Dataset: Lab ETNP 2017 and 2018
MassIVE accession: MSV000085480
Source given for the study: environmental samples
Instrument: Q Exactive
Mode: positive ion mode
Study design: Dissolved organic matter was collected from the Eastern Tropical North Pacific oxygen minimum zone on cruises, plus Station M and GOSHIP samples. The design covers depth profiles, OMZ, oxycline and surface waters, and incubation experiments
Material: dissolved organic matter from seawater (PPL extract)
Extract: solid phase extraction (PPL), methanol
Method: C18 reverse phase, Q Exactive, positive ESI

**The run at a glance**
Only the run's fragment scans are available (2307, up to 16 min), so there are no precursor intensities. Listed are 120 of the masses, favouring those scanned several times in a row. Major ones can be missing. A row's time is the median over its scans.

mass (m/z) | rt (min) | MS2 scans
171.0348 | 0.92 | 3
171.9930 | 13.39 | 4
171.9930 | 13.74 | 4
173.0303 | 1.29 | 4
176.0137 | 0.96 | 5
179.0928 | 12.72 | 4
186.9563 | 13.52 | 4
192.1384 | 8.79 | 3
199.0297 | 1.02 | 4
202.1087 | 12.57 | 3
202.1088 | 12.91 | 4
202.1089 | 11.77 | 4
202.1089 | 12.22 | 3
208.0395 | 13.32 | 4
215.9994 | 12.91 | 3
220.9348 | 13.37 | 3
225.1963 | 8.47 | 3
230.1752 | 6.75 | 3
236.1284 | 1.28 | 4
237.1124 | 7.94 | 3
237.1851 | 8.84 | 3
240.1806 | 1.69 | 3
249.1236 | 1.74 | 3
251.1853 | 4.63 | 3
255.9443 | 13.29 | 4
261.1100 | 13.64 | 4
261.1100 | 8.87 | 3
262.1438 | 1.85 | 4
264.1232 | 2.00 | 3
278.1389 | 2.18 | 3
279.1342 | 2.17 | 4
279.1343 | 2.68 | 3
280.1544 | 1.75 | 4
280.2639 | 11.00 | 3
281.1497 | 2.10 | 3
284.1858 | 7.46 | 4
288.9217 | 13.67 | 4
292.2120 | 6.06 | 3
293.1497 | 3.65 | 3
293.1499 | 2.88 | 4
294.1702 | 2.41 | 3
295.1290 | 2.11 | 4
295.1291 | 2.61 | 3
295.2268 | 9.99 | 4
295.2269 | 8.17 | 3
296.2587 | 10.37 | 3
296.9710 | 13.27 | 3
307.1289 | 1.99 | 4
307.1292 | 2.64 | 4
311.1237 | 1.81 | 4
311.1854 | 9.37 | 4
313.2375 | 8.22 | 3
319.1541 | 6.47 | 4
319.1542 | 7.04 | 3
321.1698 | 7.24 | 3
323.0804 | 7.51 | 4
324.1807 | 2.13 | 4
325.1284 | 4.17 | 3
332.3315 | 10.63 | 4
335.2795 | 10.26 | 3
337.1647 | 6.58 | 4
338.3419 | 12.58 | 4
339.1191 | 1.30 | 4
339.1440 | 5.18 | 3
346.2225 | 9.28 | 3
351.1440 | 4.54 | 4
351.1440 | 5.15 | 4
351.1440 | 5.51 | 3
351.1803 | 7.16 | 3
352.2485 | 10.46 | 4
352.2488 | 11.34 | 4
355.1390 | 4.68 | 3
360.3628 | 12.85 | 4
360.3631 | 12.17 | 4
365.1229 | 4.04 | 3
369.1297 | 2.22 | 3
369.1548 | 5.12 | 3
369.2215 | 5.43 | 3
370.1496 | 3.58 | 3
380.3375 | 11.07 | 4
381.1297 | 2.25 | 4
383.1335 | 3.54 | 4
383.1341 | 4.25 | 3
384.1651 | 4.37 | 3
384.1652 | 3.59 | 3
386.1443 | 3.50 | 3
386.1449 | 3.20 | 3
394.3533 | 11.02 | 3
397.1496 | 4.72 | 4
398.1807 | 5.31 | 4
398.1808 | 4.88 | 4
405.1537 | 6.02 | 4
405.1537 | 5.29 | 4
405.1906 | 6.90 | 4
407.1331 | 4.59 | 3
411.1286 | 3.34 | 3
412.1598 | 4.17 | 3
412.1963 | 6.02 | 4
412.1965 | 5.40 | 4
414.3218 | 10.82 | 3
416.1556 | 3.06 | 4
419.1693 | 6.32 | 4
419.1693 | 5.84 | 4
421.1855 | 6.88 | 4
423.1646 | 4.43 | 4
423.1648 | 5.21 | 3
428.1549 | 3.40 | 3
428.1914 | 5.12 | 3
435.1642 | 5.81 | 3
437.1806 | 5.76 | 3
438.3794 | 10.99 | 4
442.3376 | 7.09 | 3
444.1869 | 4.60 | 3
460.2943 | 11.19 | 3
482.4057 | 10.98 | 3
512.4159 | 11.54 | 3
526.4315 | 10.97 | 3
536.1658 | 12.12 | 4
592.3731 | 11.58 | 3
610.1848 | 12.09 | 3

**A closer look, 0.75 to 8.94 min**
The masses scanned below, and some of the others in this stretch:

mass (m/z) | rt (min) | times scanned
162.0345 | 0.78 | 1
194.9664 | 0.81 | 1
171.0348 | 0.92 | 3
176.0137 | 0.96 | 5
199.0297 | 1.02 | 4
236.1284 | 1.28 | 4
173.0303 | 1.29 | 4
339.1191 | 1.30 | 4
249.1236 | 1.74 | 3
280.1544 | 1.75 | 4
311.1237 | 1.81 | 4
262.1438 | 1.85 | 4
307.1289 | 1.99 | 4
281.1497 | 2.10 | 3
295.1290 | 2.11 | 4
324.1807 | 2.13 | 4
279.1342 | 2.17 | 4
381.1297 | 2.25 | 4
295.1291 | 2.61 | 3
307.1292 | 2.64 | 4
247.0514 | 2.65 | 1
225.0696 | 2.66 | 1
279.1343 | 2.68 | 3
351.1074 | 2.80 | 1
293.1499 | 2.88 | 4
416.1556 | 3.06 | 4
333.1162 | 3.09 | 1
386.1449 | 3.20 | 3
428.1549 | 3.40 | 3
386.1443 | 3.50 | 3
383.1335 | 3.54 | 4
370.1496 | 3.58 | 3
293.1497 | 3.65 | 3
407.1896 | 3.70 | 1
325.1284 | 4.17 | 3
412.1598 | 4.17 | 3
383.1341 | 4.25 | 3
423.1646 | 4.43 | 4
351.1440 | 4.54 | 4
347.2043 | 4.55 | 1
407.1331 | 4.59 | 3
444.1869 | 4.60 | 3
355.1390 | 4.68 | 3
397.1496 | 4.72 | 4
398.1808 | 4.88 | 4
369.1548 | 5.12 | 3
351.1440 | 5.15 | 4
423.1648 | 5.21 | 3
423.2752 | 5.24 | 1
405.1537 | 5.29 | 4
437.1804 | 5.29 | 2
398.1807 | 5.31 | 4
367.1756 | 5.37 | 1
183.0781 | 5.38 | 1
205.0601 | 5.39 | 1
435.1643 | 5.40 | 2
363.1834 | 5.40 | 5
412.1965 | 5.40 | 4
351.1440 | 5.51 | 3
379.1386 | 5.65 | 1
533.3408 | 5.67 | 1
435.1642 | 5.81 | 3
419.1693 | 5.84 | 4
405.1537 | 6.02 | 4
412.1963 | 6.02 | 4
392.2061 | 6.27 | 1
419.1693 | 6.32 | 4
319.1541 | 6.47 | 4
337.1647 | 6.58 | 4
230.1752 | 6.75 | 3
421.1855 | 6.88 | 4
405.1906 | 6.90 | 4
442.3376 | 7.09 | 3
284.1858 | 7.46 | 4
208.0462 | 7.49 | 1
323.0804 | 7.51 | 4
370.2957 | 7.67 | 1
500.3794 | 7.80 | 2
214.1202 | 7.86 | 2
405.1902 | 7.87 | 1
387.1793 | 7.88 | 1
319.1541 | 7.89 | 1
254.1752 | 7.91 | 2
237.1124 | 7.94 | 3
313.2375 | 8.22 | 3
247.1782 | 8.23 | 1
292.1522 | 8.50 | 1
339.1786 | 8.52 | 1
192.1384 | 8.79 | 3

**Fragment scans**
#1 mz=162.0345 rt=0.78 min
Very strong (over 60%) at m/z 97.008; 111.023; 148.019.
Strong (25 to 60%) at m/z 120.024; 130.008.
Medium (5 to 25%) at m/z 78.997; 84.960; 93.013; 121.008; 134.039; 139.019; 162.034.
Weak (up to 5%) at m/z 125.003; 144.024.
Mass differences fit CO to 134.039, CH4O to 130.008, C2H2O to 120.024. No formula scored well. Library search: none.

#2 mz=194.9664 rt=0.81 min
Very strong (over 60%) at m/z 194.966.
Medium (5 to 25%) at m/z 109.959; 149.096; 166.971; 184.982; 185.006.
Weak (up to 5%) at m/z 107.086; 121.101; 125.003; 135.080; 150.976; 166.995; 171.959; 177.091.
Mass differences fit CO to 166.971, CO2 to 150.976. No formula scored well. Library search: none.

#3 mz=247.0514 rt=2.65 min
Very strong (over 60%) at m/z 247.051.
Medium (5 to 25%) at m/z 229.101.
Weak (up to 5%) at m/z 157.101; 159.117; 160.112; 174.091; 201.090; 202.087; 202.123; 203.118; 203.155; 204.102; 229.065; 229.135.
No formula scored well. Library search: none.

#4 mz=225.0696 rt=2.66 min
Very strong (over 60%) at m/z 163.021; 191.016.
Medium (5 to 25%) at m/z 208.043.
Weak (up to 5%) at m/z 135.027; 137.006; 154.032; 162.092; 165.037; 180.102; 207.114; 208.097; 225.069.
Tentative composition C10H13N2O2S+. Much of the strong signal is not assigned to this ion.

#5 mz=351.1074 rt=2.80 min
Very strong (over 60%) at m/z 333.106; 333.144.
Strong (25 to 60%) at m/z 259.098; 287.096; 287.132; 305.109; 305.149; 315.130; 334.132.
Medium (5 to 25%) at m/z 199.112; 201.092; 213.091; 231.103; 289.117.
Tentative composition C17H19O8+. May be an in-source fragment.

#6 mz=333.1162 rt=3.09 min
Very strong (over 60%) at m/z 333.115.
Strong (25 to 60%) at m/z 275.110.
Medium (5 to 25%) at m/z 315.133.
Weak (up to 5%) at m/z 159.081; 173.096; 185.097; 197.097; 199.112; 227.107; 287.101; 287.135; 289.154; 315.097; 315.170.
Probably not a sample metabolite as such: calcium adduct ion, CaC12H25N2O4S+. (p = 0.50)

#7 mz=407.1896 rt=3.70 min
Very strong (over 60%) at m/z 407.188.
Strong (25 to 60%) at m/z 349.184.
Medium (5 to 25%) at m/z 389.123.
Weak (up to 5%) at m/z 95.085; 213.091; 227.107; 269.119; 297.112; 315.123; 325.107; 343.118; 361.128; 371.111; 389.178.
Probably not a sample metabolite as such: calcium adduct ion, CaC16H35N2O5S+. (p = 0.70)

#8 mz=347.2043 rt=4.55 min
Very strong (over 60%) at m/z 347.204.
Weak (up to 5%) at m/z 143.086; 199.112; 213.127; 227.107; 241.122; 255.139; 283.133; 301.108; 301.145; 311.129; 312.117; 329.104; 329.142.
Probably not a sample metabolite as such: calcium adduct ion, CaC15H35N2O2S+. (p = 0.54)

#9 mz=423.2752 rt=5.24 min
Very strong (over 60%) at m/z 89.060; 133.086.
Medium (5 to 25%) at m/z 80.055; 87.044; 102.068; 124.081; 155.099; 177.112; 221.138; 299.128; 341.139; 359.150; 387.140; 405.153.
Low-mass fragments fit 133.086 C6H13O3+, 89.060 C4H9O2+, 87.044 C4H7O2+. Often a marker: 133.086 (polyethylene glycol unit), 89.060 (polyethylene glycol unit); isomers are possible. Formula candidates: C24H39O6+ 0.18. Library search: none.

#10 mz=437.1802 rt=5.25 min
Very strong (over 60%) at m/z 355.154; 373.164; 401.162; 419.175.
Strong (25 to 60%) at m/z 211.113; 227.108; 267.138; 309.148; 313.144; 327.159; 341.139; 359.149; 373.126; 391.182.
Likely formula C22H28O9 ([M+H]+, ion C22H29O9+). (p = 0.86).
Peaks: 211.113 = C15H15O+ | 227.108 = C15H15O2+ | 267.138 = C18H19O2+ (loss of C4H10O7) | 309.148 = C20H21O3+ | 313.144 = C19H21O4+ (loss of C3H8O5) | 327.159 = C20H23O4+ (loss of C2H6O5) | 341.139 = C20H21O5+ | 355.154 = C21H23O5+ | 359.149 = C20H23O6+ (loss of C2H6O3) | 373.164 = C21H25O6+ (loss of CH2O2 + H2O)

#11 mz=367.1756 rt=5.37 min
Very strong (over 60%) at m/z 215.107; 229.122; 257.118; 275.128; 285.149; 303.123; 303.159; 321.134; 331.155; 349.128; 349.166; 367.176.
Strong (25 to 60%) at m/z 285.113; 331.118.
Likely formula C19H26O7 ([M+H]+, ion C19H27O7+). (p = 0.92).
Peaks: 215.107 = C14H15O2+ (loss of C5H12O5) | 229.122 = C15H17O2+ (loss of C4H10O5) | 257.118 = C16H17O3+ | 275.128 = C16H19O4+ (loss of C3H8O3) | 285.113 = C17H17O4+ | 285.149 = C18H21O3+ | 303.123 = C17H19O5+ | 303.159 = C18H23O4+ (loss of CH2O2 + H2O) | 321.134 = C17H21O6+ (loss of C2H6O) | 331.155 = C19H23O5+ (loss of 2 H2O) | 367.176 = C19H27O7+ precursor

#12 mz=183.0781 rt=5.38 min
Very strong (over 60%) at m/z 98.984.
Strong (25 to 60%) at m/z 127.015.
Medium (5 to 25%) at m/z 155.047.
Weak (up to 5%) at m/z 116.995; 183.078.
Best structure, with high confidence: Triethyl phosphate, CCOP(=O)(OCC)OCC (C6H15O4P, [M+H]+). (p = 0.98). Class: Organic phosphoric acids and derivatives.
Peaks: 98.984 = H4O4P+ (loss of C6H12) | 127.015 = C2H8O4P+ (loss of C4H8) | 155.047 = C4H12O4P+ (loss of C2H4) | 183.078 = C6H16O4P+ precursor
Structure candidates for C6H15O4P [M+H]+, most likely first: Triethyl phosphate, CCOP(=O)(OCC)OCC, p=98% | not listed, p=2%

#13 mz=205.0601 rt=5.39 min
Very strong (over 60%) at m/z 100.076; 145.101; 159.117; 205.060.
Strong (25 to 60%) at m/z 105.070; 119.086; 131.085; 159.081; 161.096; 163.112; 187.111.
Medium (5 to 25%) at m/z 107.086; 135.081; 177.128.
Appears at about the same time as scan 12, and the two masses fit one molecule, C6H15O4P, as [M+H]+ there and [M+Na]+ here. The ion is then C6H15NaO4P+.

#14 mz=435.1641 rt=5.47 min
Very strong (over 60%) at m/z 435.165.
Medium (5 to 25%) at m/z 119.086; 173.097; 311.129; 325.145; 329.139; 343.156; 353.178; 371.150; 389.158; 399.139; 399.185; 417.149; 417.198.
Likely formula C22H26O9 ([M+H]+, ion C22H27O9+). A better scan would help confirm this. (p = 0.72).
Peaks: 119.086 = C9H11+ | 173.097 = C12H13O+ | 311.129 = C19H19O4+ (loss of C3H8O5) | 329.139 = C19H21O5+ (loss of C3H6O4) | 343.156 = C20H23O5+ (loss of C2H4O4) | 371.150 = C21H23O6+ (loss of CH2O2 + H2O) | 435.165 = C22H27O9+ precursor

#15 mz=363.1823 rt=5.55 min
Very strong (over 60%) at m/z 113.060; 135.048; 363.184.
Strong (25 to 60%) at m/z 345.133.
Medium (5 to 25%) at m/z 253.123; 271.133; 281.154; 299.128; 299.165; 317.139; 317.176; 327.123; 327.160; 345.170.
Low-mass fragments fit 113.060 C6H9O2+. No formula scored well. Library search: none.

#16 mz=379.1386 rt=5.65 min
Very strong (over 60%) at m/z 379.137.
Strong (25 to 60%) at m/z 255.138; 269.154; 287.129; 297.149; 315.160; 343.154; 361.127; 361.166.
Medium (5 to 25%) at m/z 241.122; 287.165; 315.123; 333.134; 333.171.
Mass differences fit H2O to 361.127, CH2O2 to 333.134, CH2O2 + H2O to 315.123. No formula scored well. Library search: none.

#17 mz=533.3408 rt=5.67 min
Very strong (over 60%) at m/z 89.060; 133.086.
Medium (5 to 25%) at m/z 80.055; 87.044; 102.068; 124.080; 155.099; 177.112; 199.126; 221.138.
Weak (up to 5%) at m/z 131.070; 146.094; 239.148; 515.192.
Low-mass fragments fit 133.086 C6H13O3+, 89.060 C4H9O2+, 87.044 C4H7O2+. Often a marker: 133.086 (polyethylene glycol unit), 89.060 (polyethylene glycol unit); isomers are possible. No formula scored well. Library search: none.

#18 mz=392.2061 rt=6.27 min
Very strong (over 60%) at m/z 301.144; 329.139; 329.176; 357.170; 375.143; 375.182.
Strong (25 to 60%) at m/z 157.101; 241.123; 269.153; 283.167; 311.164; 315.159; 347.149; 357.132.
Probably not a sample metabolite as such: calcium adduct ion, CaC15H37O7Na+. (p = 0.56)

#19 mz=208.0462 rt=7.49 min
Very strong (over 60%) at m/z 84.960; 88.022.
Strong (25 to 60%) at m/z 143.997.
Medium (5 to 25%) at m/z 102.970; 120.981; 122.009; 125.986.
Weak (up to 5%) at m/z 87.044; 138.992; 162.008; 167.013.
Likely formula C7H13NO2S2 ([M+H]+, ion C7H14NO2S2+). Much of the strong signal is not assigned to this ion.

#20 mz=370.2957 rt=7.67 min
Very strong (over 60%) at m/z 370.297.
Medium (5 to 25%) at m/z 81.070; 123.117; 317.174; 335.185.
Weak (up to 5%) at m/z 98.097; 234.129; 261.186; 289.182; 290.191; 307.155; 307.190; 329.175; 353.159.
Composition C21H40NO4+; not identified further.

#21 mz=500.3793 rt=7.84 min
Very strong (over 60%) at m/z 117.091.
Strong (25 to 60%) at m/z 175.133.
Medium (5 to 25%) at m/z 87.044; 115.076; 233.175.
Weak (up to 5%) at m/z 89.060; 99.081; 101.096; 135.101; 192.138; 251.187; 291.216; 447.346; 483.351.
Likely PPG (8), CC(O)COC(C)COC(C)COC(C)COC(C)COC(C)COC(C)COC(C)CO (C24H50O9, [M+NH4]+). (p = 0.76). Class: Organooxygen compounds.
Peaks: 87.044 = C4H7O2+ | 99.081 = C6H11O+ | 101.096 = C6H13O+ | 115.076 = C6H11O2+ | 117.091 = C6H13O2+ | 175.133 = C9H19O3+ | 233.175 = C12H25O4+
Structure candidates for C24H50O9 [M+NH4]+, most likely first: PPG (8), CC(O)COC(C)COC(C)COC(C)COC(C)COC(C)COC(C)COC(C)CO, p=76% | OCCCOCCCOCCCOCCCOCCCOCCCOCCCOCCCO, p=5% | CC(O)COC(C)COC(C)COC(C)COCC(C)OCC(C)OCC(C)OCC(C)O, p=4% | not listed, p=15%

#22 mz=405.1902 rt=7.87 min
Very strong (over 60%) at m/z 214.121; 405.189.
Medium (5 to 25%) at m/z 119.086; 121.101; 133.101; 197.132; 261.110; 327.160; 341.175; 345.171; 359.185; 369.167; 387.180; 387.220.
Likely formula C22H28O7 ([M+H]+, ion C22H29O7+). A better scan would help confirm this. (p = 0.77).
Peaks: 119.086 = C9H11+ | 121.101 = C9H13+ | 133.101 = C10H13+ | 197.132 = C15H17+ | 327.160 = C20H23O4+ (loss of C2H6O3) | 341.175 = C21H25O4+ (loss of CH2O2 + H2O) | 345.171 = C20H25O5+ (loss of C2H4O2) | 359.185 = C21H27O5+ (loss of CH2O2) | 387.180 = C22H27O6+ (loss of H2O) | 405.189 = C22H29O7+ precursor

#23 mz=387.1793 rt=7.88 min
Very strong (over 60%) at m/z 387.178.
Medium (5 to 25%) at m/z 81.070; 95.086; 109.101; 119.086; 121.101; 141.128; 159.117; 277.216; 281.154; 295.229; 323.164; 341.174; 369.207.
Comes out with scan 22, and together they fit one molecule, C22H28O7, as [M+H]+ there and [M+H-H2O]+ here. From this scan alone: Likely formula C20H28O6 ([M+Na]+, ion C20H28NaO6+). (p = 0.74).
Peaks: 81.070 = C6H9+ | 95.086 = C7H11+ | 109.101 = C8H13+ | 119.086 = C9H11+ | 121.101 = C9H13+ | 141.128 = C9H17O+ | 159.117 = C12H15+ | 281.154 = C19H21O2+ | 341.174 = C19H26NaO4+ (loss of CH2O2) | 387.178 = C20H28NaO6+ precursor

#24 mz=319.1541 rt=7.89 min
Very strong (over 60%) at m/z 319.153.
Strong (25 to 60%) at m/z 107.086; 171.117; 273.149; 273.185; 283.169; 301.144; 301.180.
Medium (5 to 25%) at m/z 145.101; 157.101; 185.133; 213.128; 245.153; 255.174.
Composition C18H23O5+; not identified further. (p = 1.00).
Peaks: 107.086 = C8H11+ | 145.101 = C11H13+ (loss of C7H10O5) | 157.101 = C12H13+ (loss of C6H10O5) | 171.117 = C13H15+ (loss of C5H8O5) | 185.133 = C14H17+ (loss of C4H6O5) | 213.128 = C15H17O+ (loss of C3H6O4) | 245.153 = C16H21O2+ (loss of C2H2O3) | 273.149 = C17H21O3+ (loss of CH2O2) | 301.144 = C18H21O4+ (loss of H2O) | 319.153 = C18H23O5+ precursor

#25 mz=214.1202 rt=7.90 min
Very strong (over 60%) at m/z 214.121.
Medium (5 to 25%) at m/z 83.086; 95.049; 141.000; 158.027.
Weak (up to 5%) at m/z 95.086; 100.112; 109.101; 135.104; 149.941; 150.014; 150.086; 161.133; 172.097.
Composition C12H17NNaO+; not identified further. This ion alone may not settle the call.

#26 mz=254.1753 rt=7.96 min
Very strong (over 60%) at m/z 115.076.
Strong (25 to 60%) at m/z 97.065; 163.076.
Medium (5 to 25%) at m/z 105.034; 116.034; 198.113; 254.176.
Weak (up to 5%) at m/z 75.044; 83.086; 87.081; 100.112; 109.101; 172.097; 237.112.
Tentative composition C14H24NO3+. (p = 0.70).
Peaks: 97.065 = C6H9O+ (loss of C8H15NO2) | 105.034 = C7H5O+ | 115.076 = C6H11O2+ (loss of C8H13NO) | 116.034 = C4H6NO3+ (loss of C10H18) | 198.113 = C10H16NO3+ (loss of C4H8) | 254.176 = C14H24NO3+ precursor
Structure candidates for C14H23NO3 [M+H]+, most likely first: butyl (Z)-4-(cyclohexylamino)-4-oxobut-2-enoate, CCCCOC(=O)C=CC(=O)NC1CCCCC1, p=22% | 2-methylpropyl 4-(cyclohexylamino)-4-oxobut-2-enoate, CC(C)COC(=O)C=CC(=O)NC1CCCCC1, p=5% | not listed, p=73%

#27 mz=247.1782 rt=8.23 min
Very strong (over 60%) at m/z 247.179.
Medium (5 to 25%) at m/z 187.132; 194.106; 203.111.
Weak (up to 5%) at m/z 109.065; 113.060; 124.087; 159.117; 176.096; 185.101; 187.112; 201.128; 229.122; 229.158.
Composition C13H24N2NaO+; not identified further. This ion alone may not settle the call.

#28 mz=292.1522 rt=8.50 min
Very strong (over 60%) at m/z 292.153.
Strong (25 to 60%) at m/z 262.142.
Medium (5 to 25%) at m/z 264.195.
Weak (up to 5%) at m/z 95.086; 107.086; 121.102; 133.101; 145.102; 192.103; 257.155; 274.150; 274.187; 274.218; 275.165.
Tentative composition C14H23NNaO4+. (p = 0.81).
Peaks: 107.086 = C8H11+ (loss of C6H12NNaO4) | 262.142 = C13H21NNaO3+ (loss of CH2O) | 292.153 = C14H23NNaO4+ precursor

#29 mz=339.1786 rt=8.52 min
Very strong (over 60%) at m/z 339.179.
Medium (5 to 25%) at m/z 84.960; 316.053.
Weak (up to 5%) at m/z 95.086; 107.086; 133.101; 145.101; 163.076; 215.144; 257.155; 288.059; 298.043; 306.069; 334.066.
Tentative composition C16H28NaO6+. This ion alone may not settle the call.

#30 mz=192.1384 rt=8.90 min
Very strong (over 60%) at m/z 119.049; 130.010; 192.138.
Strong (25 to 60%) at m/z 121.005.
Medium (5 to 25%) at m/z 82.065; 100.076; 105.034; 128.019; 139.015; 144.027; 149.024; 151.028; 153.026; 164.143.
Composition C12H18NO+; not identified further.

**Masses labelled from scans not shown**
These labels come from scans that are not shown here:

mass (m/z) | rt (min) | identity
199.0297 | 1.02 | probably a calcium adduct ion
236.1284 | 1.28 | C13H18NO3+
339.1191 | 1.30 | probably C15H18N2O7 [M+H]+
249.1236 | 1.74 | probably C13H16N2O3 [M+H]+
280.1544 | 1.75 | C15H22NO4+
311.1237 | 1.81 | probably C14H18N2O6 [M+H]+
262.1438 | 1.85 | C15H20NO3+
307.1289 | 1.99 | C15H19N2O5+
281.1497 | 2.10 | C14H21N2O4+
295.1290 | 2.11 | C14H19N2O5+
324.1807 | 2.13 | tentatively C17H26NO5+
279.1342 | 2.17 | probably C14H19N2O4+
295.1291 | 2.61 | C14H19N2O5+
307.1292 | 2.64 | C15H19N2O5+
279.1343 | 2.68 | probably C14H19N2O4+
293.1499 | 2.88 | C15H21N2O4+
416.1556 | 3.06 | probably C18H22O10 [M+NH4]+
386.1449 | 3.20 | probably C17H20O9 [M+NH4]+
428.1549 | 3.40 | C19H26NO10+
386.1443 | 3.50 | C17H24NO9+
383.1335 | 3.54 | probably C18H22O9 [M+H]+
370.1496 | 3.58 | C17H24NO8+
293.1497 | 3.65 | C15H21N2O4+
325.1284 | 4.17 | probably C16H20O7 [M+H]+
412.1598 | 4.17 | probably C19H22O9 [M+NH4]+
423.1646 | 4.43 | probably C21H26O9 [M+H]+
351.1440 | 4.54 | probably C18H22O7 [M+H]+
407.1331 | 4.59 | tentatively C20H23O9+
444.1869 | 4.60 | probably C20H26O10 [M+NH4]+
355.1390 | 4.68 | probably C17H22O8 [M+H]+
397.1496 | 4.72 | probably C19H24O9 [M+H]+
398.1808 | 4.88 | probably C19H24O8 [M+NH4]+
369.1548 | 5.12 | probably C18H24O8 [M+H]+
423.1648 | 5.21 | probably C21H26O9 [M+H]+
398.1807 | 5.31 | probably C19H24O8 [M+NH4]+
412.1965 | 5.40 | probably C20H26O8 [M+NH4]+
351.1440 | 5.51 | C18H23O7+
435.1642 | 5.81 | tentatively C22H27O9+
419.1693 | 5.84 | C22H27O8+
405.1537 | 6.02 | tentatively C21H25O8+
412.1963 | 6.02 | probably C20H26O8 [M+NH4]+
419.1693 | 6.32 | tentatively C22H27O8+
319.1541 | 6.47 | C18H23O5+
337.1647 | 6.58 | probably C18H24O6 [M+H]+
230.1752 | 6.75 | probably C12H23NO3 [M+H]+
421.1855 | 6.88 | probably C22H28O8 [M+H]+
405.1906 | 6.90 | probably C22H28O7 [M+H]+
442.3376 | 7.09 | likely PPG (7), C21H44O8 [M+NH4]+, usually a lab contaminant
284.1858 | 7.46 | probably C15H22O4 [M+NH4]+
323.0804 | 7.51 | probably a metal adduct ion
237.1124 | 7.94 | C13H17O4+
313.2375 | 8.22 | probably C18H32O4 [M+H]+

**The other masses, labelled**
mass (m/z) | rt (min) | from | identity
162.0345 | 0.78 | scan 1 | not assigned
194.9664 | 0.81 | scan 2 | not assigned
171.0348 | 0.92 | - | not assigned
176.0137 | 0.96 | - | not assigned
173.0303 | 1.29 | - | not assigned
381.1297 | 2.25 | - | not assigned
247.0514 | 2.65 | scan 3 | not assigned
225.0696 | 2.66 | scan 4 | tentatively C10H13N2O2S+ (the spectrum may be mixed)
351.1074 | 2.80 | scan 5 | tentatively C17H19O8+
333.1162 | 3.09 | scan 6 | probably a calcium adduct ion
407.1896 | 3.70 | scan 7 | probably a calcium adduct ion
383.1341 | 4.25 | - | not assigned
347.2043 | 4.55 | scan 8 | probably a calcium adduct ion
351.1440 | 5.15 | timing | probably [M+H-H2O]+ of the molecule that gives 369.1548 (C18H24O8)
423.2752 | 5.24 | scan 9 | not assigned
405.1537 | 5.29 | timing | probably [M+H-H2O]+ of the molecule that gives 423.1648 (C21H26O9)
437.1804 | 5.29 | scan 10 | probably C22H28O9 [M+H]+
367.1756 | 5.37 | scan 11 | probably C19H26O7 [M+H]+
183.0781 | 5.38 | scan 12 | Triethyl phosphate, C6H15O4P [M+H]+, usually a lab contaminant
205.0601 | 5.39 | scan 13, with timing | probably [M+Na]+ of the molecule that gives 183.0781 (Triethyl phosphate), usually a lab contaminant
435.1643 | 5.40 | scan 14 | probably C22H26O9 [M+H]+
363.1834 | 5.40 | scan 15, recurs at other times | not assigned (perhaps background, or a peak's tail)
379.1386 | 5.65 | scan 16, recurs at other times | not assigned (perhaps background, or a peak's tail)
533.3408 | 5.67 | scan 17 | not assigned
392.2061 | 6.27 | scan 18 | probably a calcium adduct ion
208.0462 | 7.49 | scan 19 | probably C7H13NO2S2 [M+H]+ (the spectrum may be mixed)
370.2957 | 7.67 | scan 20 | probably C21H40NO4+
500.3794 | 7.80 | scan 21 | likely PPG (8), C24H50O9 [M+NH4]+, usually a lab contaminant
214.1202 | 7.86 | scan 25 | probably C12H17NNaO+
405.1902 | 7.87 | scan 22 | probably C22H28O7 [M+H]+
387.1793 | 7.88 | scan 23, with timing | probably C20H28O6 [M+Na]+, though it may just be [M+H-H2O]+ of the molecule that gives 405.1902 (C22H28O7)
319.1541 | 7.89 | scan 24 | C18H23O5+
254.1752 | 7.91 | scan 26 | tentatively C14H24NO3+
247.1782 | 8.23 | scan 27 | probably C13H24N2NaO+
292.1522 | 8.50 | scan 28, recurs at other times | tentatively C14H23NNaO4+ (perhaps background, or a peak's tail)
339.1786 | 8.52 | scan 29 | tentatively C16H28NaO6+
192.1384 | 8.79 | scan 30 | probably C12H18NO+

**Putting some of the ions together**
- At 5.12 min, 2 masses probably come from one molecule, C18H24O8: 369.1548 [M+H]+ and 351.1440 [M+H-H2O]+.
- At 5.21 min, 2 masses probably come from one molecule, C21H26O9: 423.1648 [M+H]+ and 405.1537 [M+H-H2O]+.
- At 5.38 min, 2 masses probably come from one molecule, Triethyl phosphate (C6H15O4P), usually a lab contaminant: 183.0781 [M+H]+ and 205.0601 [M+Na]+.